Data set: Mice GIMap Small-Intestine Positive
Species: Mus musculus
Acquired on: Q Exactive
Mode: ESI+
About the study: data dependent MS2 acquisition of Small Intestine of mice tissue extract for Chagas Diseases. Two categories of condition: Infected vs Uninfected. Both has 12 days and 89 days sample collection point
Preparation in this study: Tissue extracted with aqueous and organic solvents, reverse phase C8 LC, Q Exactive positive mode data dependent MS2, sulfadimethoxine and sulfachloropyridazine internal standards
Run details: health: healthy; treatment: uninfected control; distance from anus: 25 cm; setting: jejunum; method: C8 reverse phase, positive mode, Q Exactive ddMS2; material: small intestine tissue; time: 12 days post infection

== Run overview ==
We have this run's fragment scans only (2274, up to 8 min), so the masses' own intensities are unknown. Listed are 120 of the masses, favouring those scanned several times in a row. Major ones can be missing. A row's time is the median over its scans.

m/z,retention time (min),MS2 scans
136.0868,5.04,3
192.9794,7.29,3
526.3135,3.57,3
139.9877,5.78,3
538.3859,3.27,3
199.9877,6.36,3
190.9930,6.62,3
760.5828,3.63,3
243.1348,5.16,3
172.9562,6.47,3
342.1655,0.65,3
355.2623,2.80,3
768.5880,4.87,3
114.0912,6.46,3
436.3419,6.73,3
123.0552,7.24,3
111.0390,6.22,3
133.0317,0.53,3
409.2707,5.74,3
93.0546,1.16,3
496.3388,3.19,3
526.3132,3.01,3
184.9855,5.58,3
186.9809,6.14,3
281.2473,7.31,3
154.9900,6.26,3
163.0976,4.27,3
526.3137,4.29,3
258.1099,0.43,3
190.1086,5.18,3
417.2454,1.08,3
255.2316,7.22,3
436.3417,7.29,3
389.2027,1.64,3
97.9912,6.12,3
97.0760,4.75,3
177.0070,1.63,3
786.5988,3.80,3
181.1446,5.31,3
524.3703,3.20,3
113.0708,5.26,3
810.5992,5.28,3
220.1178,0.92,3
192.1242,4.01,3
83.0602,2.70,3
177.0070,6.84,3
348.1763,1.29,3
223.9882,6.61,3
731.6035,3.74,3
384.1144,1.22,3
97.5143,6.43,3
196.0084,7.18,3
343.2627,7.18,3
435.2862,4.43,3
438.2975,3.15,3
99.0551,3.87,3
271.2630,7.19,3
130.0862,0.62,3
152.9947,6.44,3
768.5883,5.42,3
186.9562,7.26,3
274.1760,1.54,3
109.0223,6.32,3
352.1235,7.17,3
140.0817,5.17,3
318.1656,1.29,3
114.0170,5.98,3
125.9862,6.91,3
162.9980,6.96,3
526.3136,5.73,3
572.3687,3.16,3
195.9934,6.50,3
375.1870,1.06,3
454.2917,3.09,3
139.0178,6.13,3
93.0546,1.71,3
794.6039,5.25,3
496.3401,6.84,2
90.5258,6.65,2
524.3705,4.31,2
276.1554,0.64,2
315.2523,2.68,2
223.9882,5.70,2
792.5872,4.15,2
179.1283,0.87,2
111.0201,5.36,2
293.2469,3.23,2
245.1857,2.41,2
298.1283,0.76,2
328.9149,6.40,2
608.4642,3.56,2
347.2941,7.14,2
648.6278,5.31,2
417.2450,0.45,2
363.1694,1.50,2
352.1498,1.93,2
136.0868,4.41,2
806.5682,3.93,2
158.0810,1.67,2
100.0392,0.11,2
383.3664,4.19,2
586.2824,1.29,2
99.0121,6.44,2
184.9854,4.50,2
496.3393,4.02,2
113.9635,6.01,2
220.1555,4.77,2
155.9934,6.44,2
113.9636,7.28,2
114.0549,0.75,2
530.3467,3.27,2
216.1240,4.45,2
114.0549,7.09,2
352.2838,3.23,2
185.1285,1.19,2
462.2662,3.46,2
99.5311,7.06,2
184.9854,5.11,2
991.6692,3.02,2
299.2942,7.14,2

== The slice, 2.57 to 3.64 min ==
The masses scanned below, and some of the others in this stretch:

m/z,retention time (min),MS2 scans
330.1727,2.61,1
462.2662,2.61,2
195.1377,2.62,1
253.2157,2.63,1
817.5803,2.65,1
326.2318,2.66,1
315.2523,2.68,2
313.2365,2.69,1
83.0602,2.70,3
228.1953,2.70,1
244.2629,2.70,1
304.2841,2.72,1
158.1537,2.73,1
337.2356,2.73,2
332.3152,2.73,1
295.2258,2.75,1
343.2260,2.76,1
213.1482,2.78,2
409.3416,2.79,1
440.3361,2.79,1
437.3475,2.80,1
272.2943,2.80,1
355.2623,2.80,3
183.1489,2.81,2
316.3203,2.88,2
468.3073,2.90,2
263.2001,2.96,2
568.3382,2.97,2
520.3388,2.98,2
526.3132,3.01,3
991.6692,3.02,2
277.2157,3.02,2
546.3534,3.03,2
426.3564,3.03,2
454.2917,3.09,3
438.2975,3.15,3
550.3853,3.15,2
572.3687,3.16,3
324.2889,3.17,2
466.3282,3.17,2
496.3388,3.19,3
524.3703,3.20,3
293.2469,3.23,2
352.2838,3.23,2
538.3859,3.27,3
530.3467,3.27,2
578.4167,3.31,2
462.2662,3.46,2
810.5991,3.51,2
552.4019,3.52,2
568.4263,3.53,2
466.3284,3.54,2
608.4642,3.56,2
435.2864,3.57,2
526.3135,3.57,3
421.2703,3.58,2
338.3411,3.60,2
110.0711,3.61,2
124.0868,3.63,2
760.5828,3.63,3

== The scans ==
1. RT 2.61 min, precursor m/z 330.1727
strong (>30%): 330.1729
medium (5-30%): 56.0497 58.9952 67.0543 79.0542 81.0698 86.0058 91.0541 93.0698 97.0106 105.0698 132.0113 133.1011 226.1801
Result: Ion formula C16H28NO4S+; adduct and structure open. Confidence 0.93.
Assigned peaks:
- m/z 56.0497 C3H6N+
- m/z 58.9952 C2H3S+
- m/z 67.0543 C5H7+
- m/z 79.0542 C6H7+
- m/z 81.0698 C6H9+
- m/z 86.0058 C3H4NS+
- m/z 91.0541 C7H7+
- m/z 93.0698 C7H9+
- m/z 97.0106 C5H5S+
- m/z 105.0698 C8H9+
- m/z 132.0113 C4H6NO2S+
- m/z 133.1011 C10H13+
- m/z 226.1801 C13H24NO2+
- m/z 330.1729 C16H28NO4S+ (precursor)

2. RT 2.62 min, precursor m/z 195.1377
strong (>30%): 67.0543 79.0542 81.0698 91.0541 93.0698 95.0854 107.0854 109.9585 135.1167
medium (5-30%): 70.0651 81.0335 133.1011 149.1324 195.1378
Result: The ion is best explained as C12H19O2+.
Assigned peaks:
- m/z 67.0543 C5H7+
- m/z 79.0542 C6H7+
- m/z 81.0335 C5H5O+
- m/z 81.0698 C6H9+
- m/z 91.0541 C7H7+
- m/z 93.0698 C7H9+
- m/z 95.0854 C7H11+
- m/z 107.0854 C8H11+
- m/z 133.1011 C10H13+
- m/z 135.1167 C10H15+
- m/z 149.1324 C11H17+
- m/z 195.1378 C12H19O2+ (precursor)

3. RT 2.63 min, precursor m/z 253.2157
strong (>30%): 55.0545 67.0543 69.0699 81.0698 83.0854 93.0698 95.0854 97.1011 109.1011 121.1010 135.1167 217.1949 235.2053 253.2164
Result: Ion formula C16H29O2+; adduct and structure open. Confidence 1.00.
Assigned peaks:
- m/z 55.0545 C4H7+
- m/z 67.0543 C5H7+
- m/z 69.0699 C5H9+
- m/z 81.0698 C6H9+
- m/z 83.0854 C6H11+
- m/z 93.0698 C7H9+
- m/z 95.0854 C7H11+
- m/z 97.1011 C7H13+
- m/z 109.1011 C8H13+
- m/z 121.1010 C9H13+
- m/z 135.1167 C10H15+
- m/z 217.1949 C16H25+
- m/z 235.2053 C16H27O+
- m/z 253.2164 C16H29O2+ (precursor)

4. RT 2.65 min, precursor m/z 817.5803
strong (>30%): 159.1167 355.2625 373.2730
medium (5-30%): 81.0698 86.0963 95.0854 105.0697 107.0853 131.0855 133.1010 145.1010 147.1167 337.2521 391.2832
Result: [2M+H]+ of cholic acid (C24H40O5); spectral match. CC12C(O)CC3C(C(O)CC4CC(O)CCC43C)C1CCC2C(C)CCC(=O)O The spectrum does not separate it from Muricholic acid (CC(CCC(=O)O)C1CCC2C3C(O)C(O)C4CC(O)CCC4(C)C3CCC12C).
Assigned peaks:
- m/z 81.0698 C6H9+
- m/z 95.0854 C7H11+
- m/z 105.0697 C8H9+
- m/z 107.0853 C8H11+
- m/z 131.0855 C10H11+
- m/z 133.1010 C10H13+
- m/z 145.1010 C11H13+
- m/z 147.1167 C11H15+
- m/z 159.1167 C12H15+
- m/z 337.2521 C24H33O+
- m/z 355.2625 C24H35O2+
- m/z 373.2730 C24H37O3+

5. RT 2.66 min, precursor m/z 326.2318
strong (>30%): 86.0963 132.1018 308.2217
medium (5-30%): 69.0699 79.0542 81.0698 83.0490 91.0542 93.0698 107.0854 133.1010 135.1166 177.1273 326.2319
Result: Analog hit: JA-L-Ile | CCC=CCC1C(=O)CCC1CC(=O)NC(C(=O)O)C(C)CC | [M+H]+ | delta +2.0157 | +H2. Formula C18H31NO4, [M+H]+. The formula is firmer than the structure.
Assigned peaks:
- m/z 69.0699 C5H9+
- m/z 79.0542 C6H7+
- m/z 81.0698 C6H9+
- m/z 83.0490 C5H7O+
- m/z 86.0963 C5H12N+
- m/z 91.0542 C7H7+
- m/z 93.0698 C7H9+
- m/z 107.0854 C8H11+
- m/z 132.1018 C6H14NO2+
- m/z 133.1010 C10H13+
- m/z 135.1166 C10H15+
- m/z 177.1273 C12H17O+
- m/z 308.2217 C18H30NO3+
- m/z 326.2319 C18H32NO4+ (precursor)

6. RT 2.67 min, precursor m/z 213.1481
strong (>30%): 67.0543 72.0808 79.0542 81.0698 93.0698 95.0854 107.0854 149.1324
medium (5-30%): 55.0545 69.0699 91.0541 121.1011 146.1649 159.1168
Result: Ion formula C12H21O3+; adduct and structure open. Confidence 1.00.
Structure candidates for C12H22O4 [M+H-H2O]+, most likely first:
- Dodecanedioic acid, O=C(O)CCCCCCCCCCC(=O)O (13%)
- other (87%)
Assigned peaks:
- m/z 55.0545 C4H7+
- m/z 67.0543 C5H7+
- m/z 69.0699 C5H9+
- m/z 79.0542 C6H7+
- m/z 81.0698 C6H9+
- m/z 91.0541 C7H7+
- m/z 93.0698 C7H9+
- m/z 95.0854 C7H11+
- m/z 107.0854 C8H11+
- m/z 121.1011 C9H13+
- m/z 149.1324 C11H17+
- m/z 159.1168 C12H15+

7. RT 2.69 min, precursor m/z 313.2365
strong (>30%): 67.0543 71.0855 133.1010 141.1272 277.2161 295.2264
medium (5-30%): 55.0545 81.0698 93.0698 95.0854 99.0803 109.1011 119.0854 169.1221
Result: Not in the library, but it fragments like FA 18:3;O offset by +18.0106 = +H2O. That gives C18H33O4+. Suggests water added: a hydrated form, or a less dehydrated ion of the same compound. Treat the relationship as a lead only.
Assigned peaks:
- m/z 55.0545 C4H7+
- m/z 67.0543 C5H7+
- m/z 71.0855 C5H11+
- m/z 81.0698 C6H9+
- m/z 93.0698 C7H9+
- m/z 95.0854 C7H11+
- m/z 99.0803 C6H11O+
- m/z 109.1011 C8H13+
- m/z 119.0854 C9H11+
- m/z 133.1010 C10H13+
- m/z 141.1272 C9H17O+
- m/z 169.1221 C10H17O2+
- m/z 277.2161 C18H29O2+
- m/z 295.2264 C18H31O3+

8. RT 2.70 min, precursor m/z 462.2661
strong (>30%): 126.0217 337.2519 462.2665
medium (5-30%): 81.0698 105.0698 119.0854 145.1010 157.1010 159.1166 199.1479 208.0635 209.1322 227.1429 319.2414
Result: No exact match. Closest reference: Taurocholic acid, CC(CCC(=O)NCCS(=O)(=O)O)C1CCC2C3C(O)CC4CC(O)CCC4(C)C3CC(O)C12C ([M+H-2H2O]+ 480.2778), shifted by -18.0106 (-H2O). Ion formula C26H40NO4S+.
Assigned peaks:
- m/z 81.0698 C6H9+
- m/z 105.0698 C8H9+
- m/z 119.0854 C9H11+
- m/z 126.0217 C2H8NO3S+
- m/z 145.1010 C11H13+
- m/z 157.1010 C12H13+
- m/z 159.1166 C12H15+
- m/z 199.1479 C15H19+
- m/z 208.0635 C7H14NO4S+
- m/z 209.1322 C16H17+
- m/z 319.2414 C24H31+
- m/z 337.2519 C24H33O+
- m/z 462.2665 C26H40NO4S+ (precursor)

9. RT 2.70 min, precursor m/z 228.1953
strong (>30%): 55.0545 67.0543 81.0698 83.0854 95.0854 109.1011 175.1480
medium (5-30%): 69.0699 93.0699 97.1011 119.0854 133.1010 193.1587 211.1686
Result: Ion formula C13H26NO2+; adduct and structure open. Confidence 1.00.
Assigned peaks:
- m/z 55.0545 C4H7+
- m/z 67.0543 C5H7+
- m/z 69.0699 C5H9+
- m/z 81.0698 C6H9+
- m/z 83.0854 C6H11+
- m/z 93.0699 C7H9+
- m/z 95.0854 C7H11+
- m/z 97.1011 C7H13+
- m/z 109.1011 C8H13+
- m/z 119.0854 C9H11+
- m/z 133.1010 C10H13+
- m/z 175.1480 C13H19+
- m/z 193.1587 C13H21O+
- m/z 211.1686 C13H23O2+

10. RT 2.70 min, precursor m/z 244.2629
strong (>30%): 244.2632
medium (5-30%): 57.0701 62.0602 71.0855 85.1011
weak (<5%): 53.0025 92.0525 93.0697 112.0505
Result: Ion formula C15H34NO+; adduct and structure open. Confidence 1.00.
Assigned peaks:
- m/z 57.0701 C4H9+
- m/z 62.0602 C2H8NO+
- m/z 71.0855 C5H11+
- m/z 85.1011 C6H13+
- m/z 244.2632 C15H34NO+ (precursor)

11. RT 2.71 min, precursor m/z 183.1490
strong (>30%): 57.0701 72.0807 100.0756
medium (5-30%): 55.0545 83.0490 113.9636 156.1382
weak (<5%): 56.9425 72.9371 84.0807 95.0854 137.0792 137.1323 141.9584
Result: Ion formula C10H19N2O+; adduct and structure open. Confidence 1.00.
Assigned peaks:
- m/z 55.0545 C4H7+
- m/z 57.0701 C4H9+
- m/z 72.0807 C4H10N+
- m/z 83.0490 C5H7O+
- m/z 100.0756 C5H10NO+
- m/z 156.1382 C9H18NO+

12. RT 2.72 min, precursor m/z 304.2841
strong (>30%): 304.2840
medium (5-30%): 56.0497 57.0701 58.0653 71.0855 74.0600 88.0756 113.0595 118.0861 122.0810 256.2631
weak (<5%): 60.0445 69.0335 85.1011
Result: Ion formula C17H38NO3+; adduct and structure open. Confidence 0.99. Likely class: Organonitrogen compounds.
Assigned peaks:
- m/z 56.0497 C3H6N+
- m/z 57.0701 C4H9+
- m/z 58.0653 C3H8N+
- m/z 60.0445 C2H6NO+
- m/z 69.0335 C4H5O+
- m/z 71.0855 C5H11+
- m/z 74.0600 C3H8NO+
- m/z 85.1011 C6H13+
- m/z 88.0756 C4H10NO+
- m/z 113.0595 C6H9O2+
- m/z 118.0861 C5H12NO2+
- m/z 122.0810 C4H12NO3+
- m/z 256.2631 C16H34NO+
- m/z 304.2840 C17H38NO3+ (precursor)

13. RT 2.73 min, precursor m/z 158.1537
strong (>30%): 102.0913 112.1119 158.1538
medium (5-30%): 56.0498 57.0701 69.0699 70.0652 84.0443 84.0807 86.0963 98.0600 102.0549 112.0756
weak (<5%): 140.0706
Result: Ion C9H20NO+, likely [M+H]+ of C9H19NO; structure open. Confidence 0.98.
Structure candidates for C9H19NO [M+H]+, most likely first:
- N,N-dibutylformamide, CCCCN(C=O)CCCC (12%)
- N-(2-methylpropyl)pentanamide, CCCCC(=O)NCC(C)C (4%)
- other (84%)
Assigned peaks:
- m/z 56.0498 C3H6N+
- m/z 57.0701 C4H9+
- m/z 69.0699 C5H9+
- m/z 70.0652 C4H8N+
- m/z 84.0807 C5H10N+
- m/z 86.0963 C5H12N+
- m/z 102.0913 C5H12NO+
- m/z 112.1119 C7H14N+
- m/z 158.1538 C9H20NO+ (precursor)

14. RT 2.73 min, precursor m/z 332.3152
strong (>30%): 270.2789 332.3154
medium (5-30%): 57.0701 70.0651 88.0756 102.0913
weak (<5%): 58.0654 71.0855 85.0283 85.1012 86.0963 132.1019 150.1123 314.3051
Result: Ion C19H42NO3+, likely [M+H]+ of C19H41NO3; structure open. Confidence 0.91.
Structure candidates for C19H41NO3 [M+H]+, most likely first:
- CCCCCCCCCCCCCN(CCO)CCOCCO (in silico) (20%)
- other (80%)
Assigned peaks:
- m/z 57.0701 C4H9+
- m/z 70.0651 C4H8N+
- m/z 71.0855 C5H11+
- m/z 85.0283 C4H5O2+
- m/z 88.0756 C4H10NO+
- m/z 102.0913 C5H12NO+
- m/z 270.2789 C17H36NO+
- m/z 314.3051 C19H40NO2+
- m/z 332.3154 C19H42NO3+ (precursor)

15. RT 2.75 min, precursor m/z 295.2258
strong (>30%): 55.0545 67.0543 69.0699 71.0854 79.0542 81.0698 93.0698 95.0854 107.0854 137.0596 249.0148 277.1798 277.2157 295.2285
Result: [M+H]+ of C18H30O3. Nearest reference: FA 18:3;O; the fit is partial. The places of the oxygens and of any double bond are not determined.
Assigned peaks:
- m/z 55.0545 C4H7+
- m/z 67.0543 C5H7+
- m/z 69.0699 C5H9+
- m/z 71.0854 C5H11+
- m/z 79.0542 C6H7+
- m/z 81.0698 C6H9+
- m/z 93.0698 C7H9+
- m/z 95.0854 C7H11+
- m/z 107.0854 C8H11+
- m/z 277.2157 C18H29O2+
- m/z 295.2285 C18H31O3+ (precursor)

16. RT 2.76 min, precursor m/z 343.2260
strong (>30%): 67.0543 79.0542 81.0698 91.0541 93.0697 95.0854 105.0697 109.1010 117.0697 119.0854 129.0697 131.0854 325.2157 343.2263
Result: Ion formula C22H31O3+; adduct and structure open. Confidence 1.00.
Assigned peaks:
- m/z 67.0543 C5H7+
- m/z 79.0542 C6H7+
- m/z 81.0698 C6H9+
- m/z 91.0541 C7H7+
- m/z 93.0697 C7H9+
- m/z 95.0854 C7H11+
- m/z 105.0697 C8H9+
- m/z 109.1010 C8H13+
- m/z 117.0697 C9H9+
- m/z 119.0854 C9H11+
- m/z 129.0697 C10H9+
- m/z 131.0854 C10H11+
- m/z 325.2157 C22H29O2+
- m/z 343.2263 C22H31O3+ (precursor)

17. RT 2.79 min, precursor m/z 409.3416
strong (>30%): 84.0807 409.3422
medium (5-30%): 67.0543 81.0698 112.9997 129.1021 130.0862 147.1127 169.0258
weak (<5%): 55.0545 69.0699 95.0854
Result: Ion C24H45N2O3+, likely [M+H]+ of C24H44N2O3; structure open. Confidence 0.98. Likely class: Carboxylic acids and derivatives.
Assigned peaks:
- m/z 67.0543 C5H7+
- m/z 81.0698 C6H9+
- m/z 84.0807 C5H10N+
- m/z 95.0854 C7H11+
- m/z 129.1021 C6H13N2O+
- m/z 130.0862 C6H12NO2+
- m/z 147.1127 C6H15N2O2+
- m/z 409.3422 C24H45N2O3+ (precursor)

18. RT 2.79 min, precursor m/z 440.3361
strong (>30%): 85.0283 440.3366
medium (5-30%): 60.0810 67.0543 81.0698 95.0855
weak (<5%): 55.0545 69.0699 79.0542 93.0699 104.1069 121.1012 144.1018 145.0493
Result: Level 3: CAR 18:2;O | C25H45NO5 | [M+H]+.
Assigned peaks:
- m/z 60.0810 C3H10N+
- m/z 67.0543 C5H7+
- m/z 69.0699 C5H9+
- m/z 81.0698 C6H9+
- m/z 85.0283 C4H5O2+
- m/z 95.0855 C7H11+
- m/z 144.1018 C7H14NO2+
- m/z 440.3366 C25H46NO5+ (precursor)

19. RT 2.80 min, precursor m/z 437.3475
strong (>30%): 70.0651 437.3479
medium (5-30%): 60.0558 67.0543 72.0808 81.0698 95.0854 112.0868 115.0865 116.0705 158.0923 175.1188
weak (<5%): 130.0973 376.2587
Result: Ion C24H45N4O3+, likely [M+H]+ of C24H44N4O3; structure open. Confidence 0.98. Likely class: Carboxylic acids and derivatives.
Assigned peaks:
- m/z 67.0543 C5H7+
- m/z 70.0651 C4H8N+
- m/z 72.0808 C4H10N+
- m/z 81.0698 C6H9+
- m/z 95.0854 C7H11+
- m/z 112.0868 C5H10N3+
- m/z 115.0865 C5H11N2O+
- m/z 116.0705 C5H10NO2+
- m/z 130.0973 C5H12N3O+
- m/z 158.0923 C6H12N3O2+
- m/z 175.1188 C6H15N4O2+
- m/z 437.3479 C24H45N4O3+ (precursor)

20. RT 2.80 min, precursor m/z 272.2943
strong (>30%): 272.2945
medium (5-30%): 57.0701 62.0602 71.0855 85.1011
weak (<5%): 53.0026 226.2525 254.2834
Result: Ion C17H38NO+, likely [M+H]+ of C17H37NO; structure open. Confidence 0.99.
Structure candidates for C17H37NO [M+H]+, most likely first:
- CCCCCCCCCCCCCC(C)NCCO (in silico) (12%)
- 2-pentadecoxyethanamine, CCCCCCCCCCCCCCCOCCN (10%)
- other (78%)
Assigned peaks:
- m/z 57.0701 C4H9+
- m/z 62.0602 C2H8NO+
- m/z 71.0855 C5H11+
- m/z 85.1011 C6H13+
- m/z 272.2945 C17H38NO+ (precursor)

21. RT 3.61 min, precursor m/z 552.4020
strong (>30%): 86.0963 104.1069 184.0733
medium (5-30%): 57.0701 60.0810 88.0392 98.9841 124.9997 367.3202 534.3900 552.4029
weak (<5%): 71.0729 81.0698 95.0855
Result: Lipid: LPC 20:0 (C28H58NO7P, [M+H]+).
Assigned peaks:
- m/z 57.0701 C4H9+
- m/z 60.0810 C3H10N+
- m/z 81.0698 C6H9+
- m/z 86.0963 C5H12N+
- m/z 88.0392 C3H6NO2+
- m/z 95.0855 C7H11+
- m/z 98.9841 H4O4P+
- m/z 104.1069 C5H14NO+
- m/z 124.9997 C2H6O4P+
- m/z 184.0733 C5H15NO4P+
- m/z 367.3202 C23H43O3+
- m/z 534.3900 C28H57NO6P+
- m/z 552.4029 C28H59NO7P+ (precursor)

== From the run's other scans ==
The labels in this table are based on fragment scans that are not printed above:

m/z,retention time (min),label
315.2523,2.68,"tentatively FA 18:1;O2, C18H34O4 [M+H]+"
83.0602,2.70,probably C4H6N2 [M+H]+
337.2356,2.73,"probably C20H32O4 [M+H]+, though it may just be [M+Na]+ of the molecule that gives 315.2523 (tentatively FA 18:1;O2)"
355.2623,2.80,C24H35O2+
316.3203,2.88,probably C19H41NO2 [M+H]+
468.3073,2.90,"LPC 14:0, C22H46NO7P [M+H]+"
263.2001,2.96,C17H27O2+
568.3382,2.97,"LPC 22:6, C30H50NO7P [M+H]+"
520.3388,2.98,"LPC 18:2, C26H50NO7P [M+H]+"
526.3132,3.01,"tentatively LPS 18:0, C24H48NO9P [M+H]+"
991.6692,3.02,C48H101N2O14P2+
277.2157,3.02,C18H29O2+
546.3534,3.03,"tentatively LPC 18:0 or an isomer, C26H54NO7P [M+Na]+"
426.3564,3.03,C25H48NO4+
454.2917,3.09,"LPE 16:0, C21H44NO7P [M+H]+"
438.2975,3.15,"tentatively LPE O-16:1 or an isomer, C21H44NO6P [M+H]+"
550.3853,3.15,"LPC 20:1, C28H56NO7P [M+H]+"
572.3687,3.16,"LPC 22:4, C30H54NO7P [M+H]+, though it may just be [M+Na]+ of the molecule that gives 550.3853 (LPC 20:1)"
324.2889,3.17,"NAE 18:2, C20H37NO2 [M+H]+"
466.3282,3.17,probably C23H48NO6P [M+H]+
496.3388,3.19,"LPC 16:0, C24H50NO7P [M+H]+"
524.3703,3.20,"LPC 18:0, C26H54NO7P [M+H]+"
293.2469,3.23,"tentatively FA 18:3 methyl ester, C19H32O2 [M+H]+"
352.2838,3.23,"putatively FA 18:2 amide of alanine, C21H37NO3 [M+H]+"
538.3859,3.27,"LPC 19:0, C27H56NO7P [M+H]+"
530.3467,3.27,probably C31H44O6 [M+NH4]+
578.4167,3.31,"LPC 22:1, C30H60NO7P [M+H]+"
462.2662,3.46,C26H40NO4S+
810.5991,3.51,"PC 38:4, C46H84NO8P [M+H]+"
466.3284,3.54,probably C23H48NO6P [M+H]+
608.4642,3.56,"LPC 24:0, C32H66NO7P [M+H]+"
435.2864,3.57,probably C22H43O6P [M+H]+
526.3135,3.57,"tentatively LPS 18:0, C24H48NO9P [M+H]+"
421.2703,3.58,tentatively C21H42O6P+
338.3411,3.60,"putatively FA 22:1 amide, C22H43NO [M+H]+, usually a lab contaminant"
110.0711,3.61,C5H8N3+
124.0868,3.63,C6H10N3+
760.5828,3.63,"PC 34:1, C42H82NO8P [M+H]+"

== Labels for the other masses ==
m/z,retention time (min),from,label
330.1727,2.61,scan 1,C16H28NO4S+
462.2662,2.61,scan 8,C26H40NO4S+
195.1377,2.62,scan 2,C12H19O2+
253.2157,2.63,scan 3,C16H29O2+
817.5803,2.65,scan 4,"putatively cholic acid or an isomer, C24H40O5 [2M+H]+"
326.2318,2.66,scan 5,probably C18H31NO4 [M+H]+
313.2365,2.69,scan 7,C18H33O4+
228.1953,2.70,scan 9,C13H26NO2+
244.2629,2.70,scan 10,C15H34NO+
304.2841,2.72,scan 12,C17H38NO3+
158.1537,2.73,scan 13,probably C9H19NO [M+H]+
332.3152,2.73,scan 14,probably C19H41NO3 [M+H]+
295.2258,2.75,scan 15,"tentatively FA 18:3;O or an isomer, C18H30O3 [M+H]+"
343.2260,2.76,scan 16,C22H31O3+
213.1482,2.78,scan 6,C12H21O3+
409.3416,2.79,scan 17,probably C24H44N2O3 [M+H]+
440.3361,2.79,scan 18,"CAR 18:2;O, C25H45NO5 [M+H]+"
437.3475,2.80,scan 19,probably C24H44N4O3 [M+H]+
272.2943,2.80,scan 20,probably C17H37NO [M+H]+
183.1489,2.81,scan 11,C10H19N2O+
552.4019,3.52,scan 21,"LPC 20:0, C28H58NO7P [M+H]+"
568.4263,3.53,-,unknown